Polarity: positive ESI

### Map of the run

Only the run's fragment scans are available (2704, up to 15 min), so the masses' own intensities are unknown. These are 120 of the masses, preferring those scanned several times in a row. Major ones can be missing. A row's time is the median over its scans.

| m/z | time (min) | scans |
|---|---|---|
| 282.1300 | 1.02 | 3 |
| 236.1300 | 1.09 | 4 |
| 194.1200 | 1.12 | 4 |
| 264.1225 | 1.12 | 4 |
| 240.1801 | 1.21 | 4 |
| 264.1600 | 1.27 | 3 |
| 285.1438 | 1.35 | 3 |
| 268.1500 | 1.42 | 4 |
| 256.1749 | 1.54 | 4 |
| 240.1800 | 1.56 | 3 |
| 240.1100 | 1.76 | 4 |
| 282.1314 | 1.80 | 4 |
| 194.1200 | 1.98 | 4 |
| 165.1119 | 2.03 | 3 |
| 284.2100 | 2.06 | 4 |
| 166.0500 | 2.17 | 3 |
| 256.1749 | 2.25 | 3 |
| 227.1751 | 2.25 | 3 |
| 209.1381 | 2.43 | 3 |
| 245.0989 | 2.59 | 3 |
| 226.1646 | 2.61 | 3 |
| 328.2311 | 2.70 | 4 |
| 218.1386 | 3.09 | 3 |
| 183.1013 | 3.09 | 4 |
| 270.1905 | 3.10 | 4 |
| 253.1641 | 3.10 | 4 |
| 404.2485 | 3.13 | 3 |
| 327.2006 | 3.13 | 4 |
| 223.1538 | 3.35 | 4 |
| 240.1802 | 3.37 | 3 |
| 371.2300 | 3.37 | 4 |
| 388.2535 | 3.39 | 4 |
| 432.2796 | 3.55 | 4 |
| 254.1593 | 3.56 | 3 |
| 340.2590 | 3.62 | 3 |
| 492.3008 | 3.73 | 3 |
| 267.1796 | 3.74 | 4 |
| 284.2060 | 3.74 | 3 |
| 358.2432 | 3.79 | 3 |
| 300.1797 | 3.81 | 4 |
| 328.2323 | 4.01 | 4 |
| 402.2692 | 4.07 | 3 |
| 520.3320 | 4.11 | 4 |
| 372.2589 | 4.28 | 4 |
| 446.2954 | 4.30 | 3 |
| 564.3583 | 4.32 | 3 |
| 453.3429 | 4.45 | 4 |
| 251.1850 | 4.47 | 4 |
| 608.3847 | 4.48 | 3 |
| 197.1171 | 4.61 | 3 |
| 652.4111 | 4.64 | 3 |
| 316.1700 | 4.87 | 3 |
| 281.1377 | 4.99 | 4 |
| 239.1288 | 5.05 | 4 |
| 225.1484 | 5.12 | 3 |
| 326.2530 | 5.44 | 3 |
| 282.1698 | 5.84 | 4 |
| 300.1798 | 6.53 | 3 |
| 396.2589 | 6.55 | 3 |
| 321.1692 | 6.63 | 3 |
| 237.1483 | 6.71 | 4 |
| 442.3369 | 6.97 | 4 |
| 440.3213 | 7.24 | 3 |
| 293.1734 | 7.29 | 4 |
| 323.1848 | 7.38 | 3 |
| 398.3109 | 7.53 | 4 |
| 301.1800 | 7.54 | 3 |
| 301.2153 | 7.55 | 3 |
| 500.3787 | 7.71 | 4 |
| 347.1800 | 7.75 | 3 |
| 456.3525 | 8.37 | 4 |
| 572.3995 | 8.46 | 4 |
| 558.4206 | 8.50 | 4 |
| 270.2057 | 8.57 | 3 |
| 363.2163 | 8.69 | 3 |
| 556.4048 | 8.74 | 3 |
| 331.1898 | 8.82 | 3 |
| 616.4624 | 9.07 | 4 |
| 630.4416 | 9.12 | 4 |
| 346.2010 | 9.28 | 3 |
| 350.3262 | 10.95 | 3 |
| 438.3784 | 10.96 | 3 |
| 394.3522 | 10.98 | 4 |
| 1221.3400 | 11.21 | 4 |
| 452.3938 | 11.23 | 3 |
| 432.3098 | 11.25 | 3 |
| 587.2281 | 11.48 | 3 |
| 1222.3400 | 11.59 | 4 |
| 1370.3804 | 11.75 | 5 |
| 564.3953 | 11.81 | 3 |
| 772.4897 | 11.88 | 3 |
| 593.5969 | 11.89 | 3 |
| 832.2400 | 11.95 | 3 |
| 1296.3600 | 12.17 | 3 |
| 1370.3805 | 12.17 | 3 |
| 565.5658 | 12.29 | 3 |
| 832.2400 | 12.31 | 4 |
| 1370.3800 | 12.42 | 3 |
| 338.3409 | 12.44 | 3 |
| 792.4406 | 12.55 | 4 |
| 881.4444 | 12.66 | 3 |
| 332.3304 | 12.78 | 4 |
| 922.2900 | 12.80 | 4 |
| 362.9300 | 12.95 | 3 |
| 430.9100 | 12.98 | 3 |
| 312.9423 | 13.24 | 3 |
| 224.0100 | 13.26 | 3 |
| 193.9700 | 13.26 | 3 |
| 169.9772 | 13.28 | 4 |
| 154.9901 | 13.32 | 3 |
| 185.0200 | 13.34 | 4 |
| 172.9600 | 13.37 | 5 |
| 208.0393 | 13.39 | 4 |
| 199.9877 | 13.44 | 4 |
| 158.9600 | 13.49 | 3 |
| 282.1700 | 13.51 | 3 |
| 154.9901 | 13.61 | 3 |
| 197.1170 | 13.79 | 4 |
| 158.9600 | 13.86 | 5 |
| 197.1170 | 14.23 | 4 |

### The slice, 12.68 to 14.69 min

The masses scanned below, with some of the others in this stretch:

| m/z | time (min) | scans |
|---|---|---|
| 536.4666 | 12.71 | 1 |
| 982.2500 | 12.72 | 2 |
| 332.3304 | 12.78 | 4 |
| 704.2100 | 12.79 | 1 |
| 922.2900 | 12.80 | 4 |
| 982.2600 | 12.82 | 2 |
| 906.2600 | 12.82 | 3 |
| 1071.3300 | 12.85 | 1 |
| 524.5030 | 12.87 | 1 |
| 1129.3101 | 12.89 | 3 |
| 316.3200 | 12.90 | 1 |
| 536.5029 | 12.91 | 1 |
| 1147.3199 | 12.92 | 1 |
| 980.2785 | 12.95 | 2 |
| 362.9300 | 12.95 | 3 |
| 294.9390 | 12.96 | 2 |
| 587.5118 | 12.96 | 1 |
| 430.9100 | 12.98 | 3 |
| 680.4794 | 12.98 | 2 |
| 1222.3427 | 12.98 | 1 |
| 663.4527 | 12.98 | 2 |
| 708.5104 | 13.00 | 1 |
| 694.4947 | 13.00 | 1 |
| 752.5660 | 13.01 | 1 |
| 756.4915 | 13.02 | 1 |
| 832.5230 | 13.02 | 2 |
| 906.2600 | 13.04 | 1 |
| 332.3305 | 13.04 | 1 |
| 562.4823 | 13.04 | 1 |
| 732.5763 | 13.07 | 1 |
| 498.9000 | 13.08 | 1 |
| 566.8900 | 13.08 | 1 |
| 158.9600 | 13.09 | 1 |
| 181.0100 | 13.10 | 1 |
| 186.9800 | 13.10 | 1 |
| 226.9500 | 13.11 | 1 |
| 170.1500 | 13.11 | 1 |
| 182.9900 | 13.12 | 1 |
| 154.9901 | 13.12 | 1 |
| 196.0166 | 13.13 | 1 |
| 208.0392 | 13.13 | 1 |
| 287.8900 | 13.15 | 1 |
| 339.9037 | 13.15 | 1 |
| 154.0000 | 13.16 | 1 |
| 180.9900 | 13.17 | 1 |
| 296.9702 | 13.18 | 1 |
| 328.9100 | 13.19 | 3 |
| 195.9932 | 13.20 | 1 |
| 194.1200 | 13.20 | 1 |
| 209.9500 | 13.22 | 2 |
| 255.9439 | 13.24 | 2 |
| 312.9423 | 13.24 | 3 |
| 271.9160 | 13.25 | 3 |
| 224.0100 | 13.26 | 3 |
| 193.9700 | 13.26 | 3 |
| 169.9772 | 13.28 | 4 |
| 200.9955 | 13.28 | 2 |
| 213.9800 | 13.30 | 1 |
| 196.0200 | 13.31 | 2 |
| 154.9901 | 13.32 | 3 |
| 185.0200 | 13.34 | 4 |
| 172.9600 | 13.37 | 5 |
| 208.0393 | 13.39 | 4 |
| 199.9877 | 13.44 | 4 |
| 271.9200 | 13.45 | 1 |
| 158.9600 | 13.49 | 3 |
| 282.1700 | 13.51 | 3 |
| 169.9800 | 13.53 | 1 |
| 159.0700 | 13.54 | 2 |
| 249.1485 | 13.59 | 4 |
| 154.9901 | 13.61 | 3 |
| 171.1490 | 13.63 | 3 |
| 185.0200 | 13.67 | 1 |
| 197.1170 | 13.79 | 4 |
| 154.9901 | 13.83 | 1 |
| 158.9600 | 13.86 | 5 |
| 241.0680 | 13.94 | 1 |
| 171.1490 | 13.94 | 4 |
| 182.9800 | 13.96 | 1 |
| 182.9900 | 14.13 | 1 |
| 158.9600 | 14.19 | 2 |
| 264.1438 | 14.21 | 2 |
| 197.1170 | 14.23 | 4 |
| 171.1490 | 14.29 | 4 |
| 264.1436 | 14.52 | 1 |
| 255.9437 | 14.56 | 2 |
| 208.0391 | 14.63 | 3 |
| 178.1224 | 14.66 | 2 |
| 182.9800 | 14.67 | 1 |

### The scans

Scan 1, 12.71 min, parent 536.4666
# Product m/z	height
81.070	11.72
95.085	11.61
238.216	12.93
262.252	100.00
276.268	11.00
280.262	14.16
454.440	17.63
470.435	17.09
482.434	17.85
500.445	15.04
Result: [M+H]+ of Cer 33:3;O3, C33H61NO4. Confidence 0.91.
Assigned peaks:
81.070 C6H9+
95.085 C7H11+
238.216 C15H28NO+
262.252 C18H32N+
276.268 C19H34N+
280.262 C18H34NO+
454.440 C32H56N+
470.435 C32H56NO+
482.434 C33H56NO+ loss of 3 H2O
500.445 C33H58NO2+ loss of 2 H2O

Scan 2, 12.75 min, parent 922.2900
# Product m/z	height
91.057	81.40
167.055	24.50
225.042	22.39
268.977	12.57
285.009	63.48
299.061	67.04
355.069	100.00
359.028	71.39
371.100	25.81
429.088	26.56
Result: Likely siloxane background ion. Confidence 0.95.

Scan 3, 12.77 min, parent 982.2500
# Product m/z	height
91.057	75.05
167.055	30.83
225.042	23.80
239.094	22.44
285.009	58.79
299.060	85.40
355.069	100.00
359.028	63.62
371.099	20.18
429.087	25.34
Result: Likely siloxane background ion. Confidence 0.95.

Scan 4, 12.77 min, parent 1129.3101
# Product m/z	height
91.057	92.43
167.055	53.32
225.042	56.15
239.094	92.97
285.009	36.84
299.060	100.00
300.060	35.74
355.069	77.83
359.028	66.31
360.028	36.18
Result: Likely siloxane background ion. Confidence 0.95.

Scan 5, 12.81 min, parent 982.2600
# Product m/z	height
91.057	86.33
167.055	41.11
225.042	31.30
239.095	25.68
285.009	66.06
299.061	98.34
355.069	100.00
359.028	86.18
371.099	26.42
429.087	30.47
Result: Likely siloxane background ion. Confidence 0.95.

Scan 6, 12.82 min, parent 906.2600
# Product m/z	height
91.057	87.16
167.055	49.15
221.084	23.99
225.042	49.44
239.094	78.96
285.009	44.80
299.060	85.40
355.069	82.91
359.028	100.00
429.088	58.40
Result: Likely siloxane background ion. Confidence 0.95.

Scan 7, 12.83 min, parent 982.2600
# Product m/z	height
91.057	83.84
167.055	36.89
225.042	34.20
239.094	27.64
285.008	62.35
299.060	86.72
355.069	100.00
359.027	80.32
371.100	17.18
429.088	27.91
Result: Likely siloxane background ion. Confidence 0.95.

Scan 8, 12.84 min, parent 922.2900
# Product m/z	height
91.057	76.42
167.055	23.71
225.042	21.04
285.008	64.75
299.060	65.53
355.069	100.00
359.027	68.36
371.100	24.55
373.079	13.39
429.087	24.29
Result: Likely siloxane background ion. Confidence 0.95.

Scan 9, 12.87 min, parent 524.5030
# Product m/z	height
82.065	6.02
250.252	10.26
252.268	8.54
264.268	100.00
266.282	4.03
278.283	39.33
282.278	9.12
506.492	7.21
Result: Cer 33:1;O2, C33H65NO3, [M+H]+; ceramide by its class-specific fragments.
Assigned peaks:
82.065 C5H8N+
250.252 C17H32N+
252.268 C17H34N+
264.268 C18H34N+
278.283 C19H36N+
282.278 C18H36NO+
506.492 C33H64NO2+ loss of H2O

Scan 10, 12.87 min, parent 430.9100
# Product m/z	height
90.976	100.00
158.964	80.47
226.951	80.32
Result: Likely salt cluster ion. Confidence 0.80.

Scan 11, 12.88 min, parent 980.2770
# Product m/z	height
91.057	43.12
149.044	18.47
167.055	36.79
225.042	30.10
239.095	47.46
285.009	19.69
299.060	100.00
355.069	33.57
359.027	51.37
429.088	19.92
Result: Likely siloxane background ion. Confidence 0.95.

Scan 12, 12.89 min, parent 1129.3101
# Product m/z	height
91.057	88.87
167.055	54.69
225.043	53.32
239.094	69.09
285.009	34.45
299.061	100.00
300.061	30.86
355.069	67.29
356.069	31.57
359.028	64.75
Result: Likely siloxane background ion. Confidence 0.95.

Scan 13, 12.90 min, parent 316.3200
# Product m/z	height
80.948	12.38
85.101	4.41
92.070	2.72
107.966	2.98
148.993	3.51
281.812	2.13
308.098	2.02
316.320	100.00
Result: Tentative composition C19H42NO2+.

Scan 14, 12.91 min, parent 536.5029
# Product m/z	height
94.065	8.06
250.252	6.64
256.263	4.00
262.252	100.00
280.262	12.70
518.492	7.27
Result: Ion C34H66NO3+, likely [M+H]+ of C34H65NO3; structure open. Confidence 0.98.
Assigned peaks:
94.065 C6H8N+
250.252 C17H32N+
256.263 C16H34NO+
262.252 C18H32N+
280.262 C18H34NO+
518.492 C34H64NO2+ loss of H2O

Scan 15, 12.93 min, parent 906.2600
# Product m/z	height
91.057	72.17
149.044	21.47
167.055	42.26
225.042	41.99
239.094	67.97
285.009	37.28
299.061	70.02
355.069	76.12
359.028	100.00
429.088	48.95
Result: Likely siloxane background ion. Confidence 0.95.

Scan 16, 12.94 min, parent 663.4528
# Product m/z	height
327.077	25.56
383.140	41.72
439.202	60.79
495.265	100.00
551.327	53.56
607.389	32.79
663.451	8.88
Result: Neutral formula C42H63O4P ([M+H]+); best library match Tris(2,4-di-tert-butylphenyl)phosphate, SMILES CC(C)(C)c1ccc(OP(=O)(Oc2ccc(C(C)(C)C)cc2C(C)(C)C)Oc2ccc(C(C)(C)C)cc2C(C)(C)C)c(C(C)(C)C)c1. (Organic acids and derivatives > Organic phosphoric acids and derivatives).
Assigned peaks:
383.140 C22H24O4P+
439.202 C26H32O4P+
495.265 C30H40O4P+ loss of C12H24
551.327 C34H48O4P+ loss of C8H16
607.389 C38H56O4P+ loss of C4H8
663.451 precursor

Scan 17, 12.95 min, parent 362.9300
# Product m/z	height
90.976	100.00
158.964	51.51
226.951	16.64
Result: Likely salt cluster ion. Confidence 0.97.

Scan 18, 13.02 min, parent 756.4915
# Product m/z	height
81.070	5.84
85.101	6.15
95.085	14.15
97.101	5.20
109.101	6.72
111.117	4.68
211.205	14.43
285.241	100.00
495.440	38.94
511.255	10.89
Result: The fragments point to sulfoquinovosyldiacylglycerol: SQDG 14:0_14:0, C37H70O12S, [M+NH4]+.
Assigned peaks:
81.070 C6H9+
85.101 C6H13+
95.085 C7H11+
97.101 C7H13+
109.101 C8H13+
111.117 C8H15+
211.205 C14H27O+
285.241 C17H33O3+
495.440 C31H59O4+
511.255 C23H43O10S+

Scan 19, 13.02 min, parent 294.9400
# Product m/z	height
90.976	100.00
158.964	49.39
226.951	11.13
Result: Likely salt cluster ion. Confidence 0.80.

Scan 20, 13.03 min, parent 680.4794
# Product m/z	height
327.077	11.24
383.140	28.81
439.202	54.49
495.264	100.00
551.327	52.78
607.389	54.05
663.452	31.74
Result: Comes out with scan 16, and the two masses fit one molecule, C42H63O4P, as [M+H]+ there and [M+NH4]+ here. Tris(2,4-di-tert-butylphenyl)phosphate, CC(C)(C)c1ccc(OP(=O)(Oc2ccc(C(C)(C)C)cc2C(C)(C)C)Oc2ccc(C(C)(C)C)cc2C(C)(C)C)c(C(C)(C)C)c1 or a close isomer (C42H63O4P, [M+NH4]+). Confidence 0.92. Class: Organic phosphoric acids and derivatives.
Assigned peaks:
327.077 C18H16O4P+
383.140 C22H24O4P+
439.202 C26H32O4P+
495.264 C30H40O4P+ loss of C12H27N
551.327 C34H48O4P+ loss of C8H19N
607.389 C38H56O4P+ loss of C4H11N
663.452 C42H64O4P+ loss of NH3
Structure candidates for C42H63O4P [M+NH4]+, most likely first:
Tris(2,4-di-tert-butylphenyl)phosphate, CC(C)(C)c1ccc(OP(=O)(Oc2ccc(C(C)(C)C)cc2C(C)(C)C)Oc2ccc(C(C)(C)C)cc2C(C)(C)C)c(C(C)(C)C)c1, p=0.42
something else, p=0.58

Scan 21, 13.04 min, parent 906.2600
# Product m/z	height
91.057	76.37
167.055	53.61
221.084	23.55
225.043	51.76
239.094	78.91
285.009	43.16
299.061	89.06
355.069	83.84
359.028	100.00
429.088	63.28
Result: Likely siloxane background ion. Confidence 0.95.

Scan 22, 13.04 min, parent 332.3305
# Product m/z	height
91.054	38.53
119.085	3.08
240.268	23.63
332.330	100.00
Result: Benzyl-dimethyl-tetradecylammonium, CCCCCCCCCCCCCC[N+](C)(C)Cc1ccccc1 or a close isomer (C23H42N, [M]+). Confidence 0.99. Class: Benzene and substituted derivatives.
Assigned peaks:
91.054 C7H7+
119.085 C9H11+
240.268 C16H34N+ loss of C7H8
332.330 precursor

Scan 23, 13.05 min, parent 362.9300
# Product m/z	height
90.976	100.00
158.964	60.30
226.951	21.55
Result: Likely salt cluster ion. Confidence 0.97.

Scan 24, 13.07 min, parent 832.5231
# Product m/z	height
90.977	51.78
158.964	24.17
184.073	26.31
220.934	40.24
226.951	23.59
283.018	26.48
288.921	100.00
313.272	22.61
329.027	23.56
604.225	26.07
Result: No formula scored well. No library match.

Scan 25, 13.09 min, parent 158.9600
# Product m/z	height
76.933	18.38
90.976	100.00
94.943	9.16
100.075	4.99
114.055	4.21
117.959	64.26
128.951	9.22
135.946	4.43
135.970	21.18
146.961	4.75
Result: Likely inorganic or metal-containing ion. Confidence 0.80.

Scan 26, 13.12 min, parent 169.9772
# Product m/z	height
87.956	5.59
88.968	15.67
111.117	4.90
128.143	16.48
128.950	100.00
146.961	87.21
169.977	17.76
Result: Likely inorganic or metal-containing ion. Confidence 0.80.

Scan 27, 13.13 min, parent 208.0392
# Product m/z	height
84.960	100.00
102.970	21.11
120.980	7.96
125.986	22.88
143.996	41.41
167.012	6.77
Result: Reads as calcium adduct ion (CaC7H10N3O2+). Confidence 0.80.

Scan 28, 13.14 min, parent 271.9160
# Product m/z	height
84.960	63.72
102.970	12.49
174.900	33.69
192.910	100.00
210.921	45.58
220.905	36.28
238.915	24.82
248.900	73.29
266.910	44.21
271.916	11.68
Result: Likely inorganic or metal-containing ion. Confidence 0.80.

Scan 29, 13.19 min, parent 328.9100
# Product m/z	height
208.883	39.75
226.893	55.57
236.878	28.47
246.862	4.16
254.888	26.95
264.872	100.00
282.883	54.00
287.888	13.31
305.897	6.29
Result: Likely inorganic or metal-containing ion. Confidence 0.80.

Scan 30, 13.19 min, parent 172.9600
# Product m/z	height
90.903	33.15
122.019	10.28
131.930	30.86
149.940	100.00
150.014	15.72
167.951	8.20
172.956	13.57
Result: Likely inorganic or metal-containing ion. Confidence 0.80.

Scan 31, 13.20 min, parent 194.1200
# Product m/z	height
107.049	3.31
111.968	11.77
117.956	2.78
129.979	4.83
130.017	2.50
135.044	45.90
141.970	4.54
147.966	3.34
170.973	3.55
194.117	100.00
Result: Composition C11H16NO2+; not identified further. Confidence 0.91.
Assigned peaks:
107.049 C7H7O+ loss of C4H9NO
135.044 C8H7O2+ loss of C3H9N
194.117 precursor

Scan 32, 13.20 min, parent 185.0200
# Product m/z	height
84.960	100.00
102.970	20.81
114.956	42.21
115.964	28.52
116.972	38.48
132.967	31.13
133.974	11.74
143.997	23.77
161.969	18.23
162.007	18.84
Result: Likely inorganic or metal-containing ion. Confidence 0.80.

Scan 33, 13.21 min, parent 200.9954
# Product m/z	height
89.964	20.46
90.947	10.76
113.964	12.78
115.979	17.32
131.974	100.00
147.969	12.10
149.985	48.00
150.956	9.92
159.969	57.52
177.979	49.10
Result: Likely inorganic or metal-containing ion. Confidence 0.80.

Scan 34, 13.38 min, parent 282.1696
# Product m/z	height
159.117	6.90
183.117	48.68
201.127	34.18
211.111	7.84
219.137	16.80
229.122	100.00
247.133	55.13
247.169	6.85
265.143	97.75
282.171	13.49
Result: Ion C15H24NO4+, likely [M+NH4]+ of C15H20O4; structure open. Confidence 0.98.
Assigned peaks:
183.117 C14H15+
201.127 C14H17O+
211.111 C15H15O+
219.137 C14H19O2+ loss of CH5NO2
229.122 C15H17O2+ loss of 2 H2O + NH3
247.133 C15H19O3+ loss of H2O + NH3
265.143 C15H21O4+ loss of NH3
282.171 precursor

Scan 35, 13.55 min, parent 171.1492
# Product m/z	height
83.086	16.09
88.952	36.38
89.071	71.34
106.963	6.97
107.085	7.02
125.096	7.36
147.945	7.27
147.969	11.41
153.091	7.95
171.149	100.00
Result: Ion C9H19N2O+, likely [M+H]+ of C9H18N2O; structure open. Confidence 0.94.
Assigned peaks:
83.086 C6H11+ loss of C3H8N2O
89.071 C3H9N2O+ loss of C6H10
107.085 C8H11+
125.096 C8H13O+ loss of CH6N2
171.149 precursor

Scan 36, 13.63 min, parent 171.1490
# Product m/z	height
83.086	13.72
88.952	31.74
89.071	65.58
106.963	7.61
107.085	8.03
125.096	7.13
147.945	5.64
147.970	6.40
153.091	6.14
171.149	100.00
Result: Ion C9H19N2O+, likely [M+H]+ of C9H18N2O; structure open. Confidence 0.94.
Assigned peaks:
83.086 C6H11+ loss of C3H8N2O
89.071 C3H9N2O+ loss of C6H10
107.085 C8H11+
125.096 C8H13O+ loss of CH6N2
171.149 precursor

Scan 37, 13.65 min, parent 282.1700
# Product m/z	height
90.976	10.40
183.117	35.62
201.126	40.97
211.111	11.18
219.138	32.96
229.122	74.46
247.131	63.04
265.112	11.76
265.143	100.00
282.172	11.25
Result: Ion C15H24NO4+, likely [M+NH4]+ of C15H20O4; structure open. Confidence 0.97.
Assigned peaks:
183.117 C14H15+
201.126 C14H17O+
211.111 C15H15O+
219.138 C14H19O2+ loss of CH5NO2
229.122 C15H17O2+ loss of 2 H2O + NH3
247.131 C15H19O3+ loss of H2O + NH3
265.143 C15H21O4+ loss of NH3
282.172 precursor

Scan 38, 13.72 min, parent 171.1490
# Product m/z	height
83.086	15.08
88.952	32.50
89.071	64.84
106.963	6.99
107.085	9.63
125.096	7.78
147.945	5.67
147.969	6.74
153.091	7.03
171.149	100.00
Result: Ion C9H19N2O+, likely [M+H]+ of C9H18N2O; structure open. Confidence 0.94.
Assigned peaks:
83.086 C6H11+ loss of C3H8N2O
89.071 C3H9N2O+ loss of C6H10
107.085 C8H11+
125.096 C8H13O+ loss of CH6N2
171.149 precursor

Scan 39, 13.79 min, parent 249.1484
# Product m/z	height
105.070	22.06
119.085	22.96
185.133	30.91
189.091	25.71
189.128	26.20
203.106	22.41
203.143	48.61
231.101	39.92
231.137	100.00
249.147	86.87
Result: Ion C15H21O3+, likely [M+H]+ of C15H20O3; structure open. Confidence 0.80. Class: Prenol lipids.
Assigned peaks:
105.070 C8H9+ loss of C7H12O3
119.085 C9H11+ loss of C6H10O3
185.133 C14H17+ loss of CH2O2 + H2O
189.091 C12H13O2+ loss of C3H8O
189.128 C13H17O+ loss of C2H4O2
203.106 C13H15O2+ loss of C2H6O
203.143 C14H19O+ loss of CH2O2
231.137 C15H19O2+ loss of H2O
249.147 precursor

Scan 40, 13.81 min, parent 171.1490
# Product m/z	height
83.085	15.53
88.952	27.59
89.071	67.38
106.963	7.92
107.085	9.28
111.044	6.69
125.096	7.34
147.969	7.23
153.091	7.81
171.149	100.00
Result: Ion C9H19N2O+, likely [M+H]+ of C9H18N2O; structure open. Confidence 0.94.
Assigned peaks:
83.085 C6H11+ loss of C3H8N2O
89.071 C3H9N2O+ loss of C6H10
107.085 C8H11+
125.096 C8H13O+ loss of CH6N2
171.149 precursor

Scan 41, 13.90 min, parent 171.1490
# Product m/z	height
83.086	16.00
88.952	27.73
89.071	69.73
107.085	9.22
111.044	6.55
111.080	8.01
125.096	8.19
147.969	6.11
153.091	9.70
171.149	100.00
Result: Ion C9H19N2O+, likely [M+H]+ of C9H18N2O; structure open. Confidence 0.94.
Assigned peaks:
83.086 C6H11+ loss of C3H8N2O
89.071 C3H9N2O+ loss of C6H10
107.085 C8H11+
111.080 C7H11O+ loss of C2H8N2
125.096 C8H13O+ loss of CH6N2
171.149 precursor

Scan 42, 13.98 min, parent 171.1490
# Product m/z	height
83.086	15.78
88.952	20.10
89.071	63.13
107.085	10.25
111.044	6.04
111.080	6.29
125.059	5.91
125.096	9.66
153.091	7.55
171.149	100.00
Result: Ion C9H19N2O+, likely [M+H]+ of C9H18N2O; structure open. Confidence 0.94.
Assigned peaks:
83.086 C6H11+ loss of C3H8N2O
89.071 C3H9N2O+ loss of C6H10
107.085 C8H11+
111.080 C7H11O+ loss of C2H8N2
125.096 C8H13O+ loss of CH6N2
171.149 precursor

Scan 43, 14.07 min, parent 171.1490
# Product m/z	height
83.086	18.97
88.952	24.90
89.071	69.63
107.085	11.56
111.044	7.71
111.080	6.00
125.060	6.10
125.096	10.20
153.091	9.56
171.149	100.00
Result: Ion C9H19N2O+, likely [M+H]+ of C9H18N2O; structure open. Confidence 0.94.
Assigned peaks:
83.086 C6H11+ loss of C3H8N2O
89.071 C3H9N2O+ loss of C6H10
107.085 C8H11+
111.080 C7H11O+ loss of C2H8N2
125.096 C8H13O+ loss of CH6N2
171.149 precursor

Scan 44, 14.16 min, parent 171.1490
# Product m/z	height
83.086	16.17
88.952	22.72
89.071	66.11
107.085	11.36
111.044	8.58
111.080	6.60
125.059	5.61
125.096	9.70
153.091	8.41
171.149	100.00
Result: Ion C9H19N2O+, likely [M+H]+ of C9H18N2O; structure open. Confidence 0.94.
Assigned peaks:
83.086 C6H11+ loss of C3H8N2O
89.071 C3H9N2O+ loss of C6H10
107.085 C8H11+
111.080 C7H11O+ loss of C2H8N2
125.096 C8H13O+ loss of CH6N2
171.149 precursor

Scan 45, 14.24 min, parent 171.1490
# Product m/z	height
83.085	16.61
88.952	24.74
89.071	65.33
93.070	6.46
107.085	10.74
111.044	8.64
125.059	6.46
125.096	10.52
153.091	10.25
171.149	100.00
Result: Ion C9H19N2O+, likely [M+H]+ of C9H18N2O; structure open. Confidence 0.94.
Assigned peaks:
83.085 C6H11+ loss of C3H8N2O
89.071 C3H9N2O+ loss of C6H10
93.070 C7H9+
107.085 C8H11+
125.096 C8H13O+ loss of CH6N2
171.149 precursor

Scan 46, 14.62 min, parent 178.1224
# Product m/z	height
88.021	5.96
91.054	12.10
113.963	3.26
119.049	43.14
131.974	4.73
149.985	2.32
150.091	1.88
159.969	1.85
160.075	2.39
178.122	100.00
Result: Composition C11H16NO+; not identified further. Confidence 1.00.
Assigned peaks:
91.054 C7H7+ loss of C4H9NO
119.049 C8H7O+ loss of C3H9N
150.091 C9H12NO+ loss of C2H4
178.122 precursor
Structure candidates for C11H16NO [M]+, most likely first:
[(E)-2-(4-hydroxyphenyl)ethenyl]-trimethylazanium, C[N+](C)(C)C=Cc1ccc(O)cc1, p=0.12
trimethyl(phenacyl)azanium, C[N+](C)(C)CC(=O)c1ccccc1, p=0.10
trimethyl-(4-methylbenzoyl)azanium, Cc1ccc(C(=O)[N+](C)(C)C)cc1, p=0.06
(2-formylphenyl)methyl-trimethylazanium, C[N+](C)(C)Cc1ccccc1C=O, p=0.05
something else, p=0.67

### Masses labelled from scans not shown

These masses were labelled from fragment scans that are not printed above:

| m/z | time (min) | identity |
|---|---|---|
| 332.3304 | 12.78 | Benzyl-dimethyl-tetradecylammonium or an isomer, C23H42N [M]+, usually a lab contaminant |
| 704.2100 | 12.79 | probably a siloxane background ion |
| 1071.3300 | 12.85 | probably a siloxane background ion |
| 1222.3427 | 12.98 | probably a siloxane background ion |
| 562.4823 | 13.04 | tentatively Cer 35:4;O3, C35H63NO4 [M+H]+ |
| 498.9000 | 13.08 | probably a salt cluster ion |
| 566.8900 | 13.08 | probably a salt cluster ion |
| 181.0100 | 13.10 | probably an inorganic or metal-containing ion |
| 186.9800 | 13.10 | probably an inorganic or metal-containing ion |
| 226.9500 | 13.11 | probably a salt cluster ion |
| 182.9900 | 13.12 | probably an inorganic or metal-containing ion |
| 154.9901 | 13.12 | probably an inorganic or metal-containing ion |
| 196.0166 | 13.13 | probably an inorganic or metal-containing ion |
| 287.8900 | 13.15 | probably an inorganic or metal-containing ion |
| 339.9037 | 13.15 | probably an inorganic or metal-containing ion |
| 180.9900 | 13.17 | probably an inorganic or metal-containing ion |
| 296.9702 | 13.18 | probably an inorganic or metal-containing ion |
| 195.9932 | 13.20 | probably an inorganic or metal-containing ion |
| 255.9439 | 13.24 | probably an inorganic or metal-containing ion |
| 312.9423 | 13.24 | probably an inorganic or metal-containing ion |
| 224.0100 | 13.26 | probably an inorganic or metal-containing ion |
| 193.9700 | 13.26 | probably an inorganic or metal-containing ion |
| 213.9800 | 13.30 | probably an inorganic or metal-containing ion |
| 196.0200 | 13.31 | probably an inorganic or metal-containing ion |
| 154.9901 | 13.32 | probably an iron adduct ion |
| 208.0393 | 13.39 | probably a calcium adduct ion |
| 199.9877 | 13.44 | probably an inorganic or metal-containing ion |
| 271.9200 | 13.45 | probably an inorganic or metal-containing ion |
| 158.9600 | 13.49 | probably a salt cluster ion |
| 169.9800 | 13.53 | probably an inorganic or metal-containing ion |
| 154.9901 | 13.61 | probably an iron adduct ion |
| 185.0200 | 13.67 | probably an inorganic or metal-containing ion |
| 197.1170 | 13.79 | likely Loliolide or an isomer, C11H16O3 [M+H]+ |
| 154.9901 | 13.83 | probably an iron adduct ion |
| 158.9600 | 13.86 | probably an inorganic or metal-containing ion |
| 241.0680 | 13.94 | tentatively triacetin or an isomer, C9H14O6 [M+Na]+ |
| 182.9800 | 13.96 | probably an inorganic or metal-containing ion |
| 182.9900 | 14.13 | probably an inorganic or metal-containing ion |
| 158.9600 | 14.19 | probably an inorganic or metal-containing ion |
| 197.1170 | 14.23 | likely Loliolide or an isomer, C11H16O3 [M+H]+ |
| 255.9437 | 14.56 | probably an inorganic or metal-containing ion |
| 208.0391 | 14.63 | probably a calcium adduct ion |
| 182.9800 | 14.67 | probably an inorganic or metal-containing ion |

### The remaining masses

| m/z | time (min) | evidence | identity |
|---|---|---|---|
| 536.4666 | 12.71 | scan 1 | Cer 33:3;O3, C33H61NO4 [M+H]+ |
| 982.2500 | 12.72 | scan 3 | probably a siloxane background ion |
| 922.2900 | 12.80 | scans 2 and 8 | probably a siloxane background ion |
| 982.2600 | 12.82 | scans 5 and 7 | probably a siloxane background ion |
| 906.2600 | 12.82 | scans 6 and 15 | probably a siloxane background ion |
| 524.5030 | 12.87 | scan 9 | Cer 33:1;O2, C33H65NO3 [M+H]+ |
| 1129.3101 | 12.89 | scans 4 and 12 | probably a siloxane background ion |
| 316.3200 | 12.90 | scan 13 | tentatively C19H42NO2+ |
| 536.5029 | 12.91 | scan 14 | probably C34H65NO3 [M+H]+ |
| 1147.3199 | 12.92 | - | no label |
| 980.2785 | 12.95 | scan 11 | probably a siloxane background ion |
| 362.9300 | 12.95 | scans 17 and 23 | probably a salt cluster ion |
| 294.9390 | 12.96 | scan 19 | probably a salt cluster ion |
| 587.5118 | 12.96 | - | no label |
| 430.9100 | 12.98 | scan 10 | probably a salt cluster ion |
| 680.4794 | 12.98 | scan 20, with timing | probably [M+NH4]+ of the molecule that gives 663.4527 (putatively Tris(2,4-di-tert-butylphenyl)phosphate), usually a lab contaminant |
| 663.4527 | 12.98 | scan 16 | putatively Tris(2,4-di-tert-butylphenyl)phosphate, C42H63O4P [M+H]+, usually a lab contaminant |
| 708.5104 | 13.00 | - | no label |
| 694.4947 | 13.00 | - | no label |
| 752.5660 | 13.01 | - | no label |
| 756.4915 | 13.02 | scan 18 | SQDG 14:0_14:0, C37H70O12S [M+NH4]+ |
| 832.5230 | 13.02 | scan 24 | no label |
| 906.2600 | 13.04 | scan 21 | probably a siloxane background ion |
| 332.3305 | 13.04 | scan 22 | Benzyl-dimethyl-tetradecylammonium or an isomer, C23H42N [M]+, usually a lab contaminant |
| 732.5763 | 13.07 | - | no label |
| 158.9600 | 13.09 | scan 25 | probably an inorganic or metal-containing ion |
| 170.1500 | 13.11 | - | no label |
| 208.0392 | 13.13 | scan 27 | probably a calcium adduct ion |
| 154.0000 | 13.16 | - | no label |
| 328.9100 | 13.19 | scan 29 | probably an inorganic or metal-containing ion |
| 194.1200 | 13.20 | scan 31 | C11H16NO2+ |
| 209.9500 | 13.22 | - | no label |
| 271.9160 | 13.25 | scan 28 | probably an inorganic or metal-containing ion |
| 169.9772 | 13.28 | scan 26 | probably an inorganic or metal-containing ion |
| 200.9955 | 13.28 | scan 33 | probably an inorganic or metal-containing ion |
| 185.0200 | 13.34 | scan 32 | probably an inorganic or metal-containing ion |
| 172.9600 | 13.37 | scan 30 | probably an inorganic or metal-containing ion |
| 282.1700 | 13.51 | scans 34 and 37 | probably C15H20O4 [M+NH4]+ |
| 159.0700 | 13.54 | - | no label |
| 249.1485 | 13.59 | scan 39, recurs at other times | probably C15H20O3 [M+H]+ (perhaps background, or a peak's tail) |
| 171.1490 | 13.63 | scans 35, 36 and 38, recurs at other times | probably C9H18N2O [M+H]+ (perhaps background, or a peak's tail) |
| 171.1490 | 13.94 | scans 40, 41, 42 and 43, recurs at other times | probably C9H18N2O [M+H]+ (perhaps background, or a peak's tail) |
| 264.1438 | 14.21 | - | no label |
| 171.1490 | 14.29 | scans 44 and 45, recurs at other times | probably C9H18N2O [M+H]+ (perhaps background, or a peak's tail) |
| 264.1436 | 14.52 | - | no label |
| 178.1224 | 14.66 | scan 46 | C11H16NO+ |

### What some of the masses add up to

- At 12.98 min, 2 masses probably come from one molecule, putatively Tris(2,4-di-tert-butylphenyl)phosphate (C42H63O4P), usually a lab contaminant: 663.4527 [M+H]+ and 680.4794 [M+NH4]+.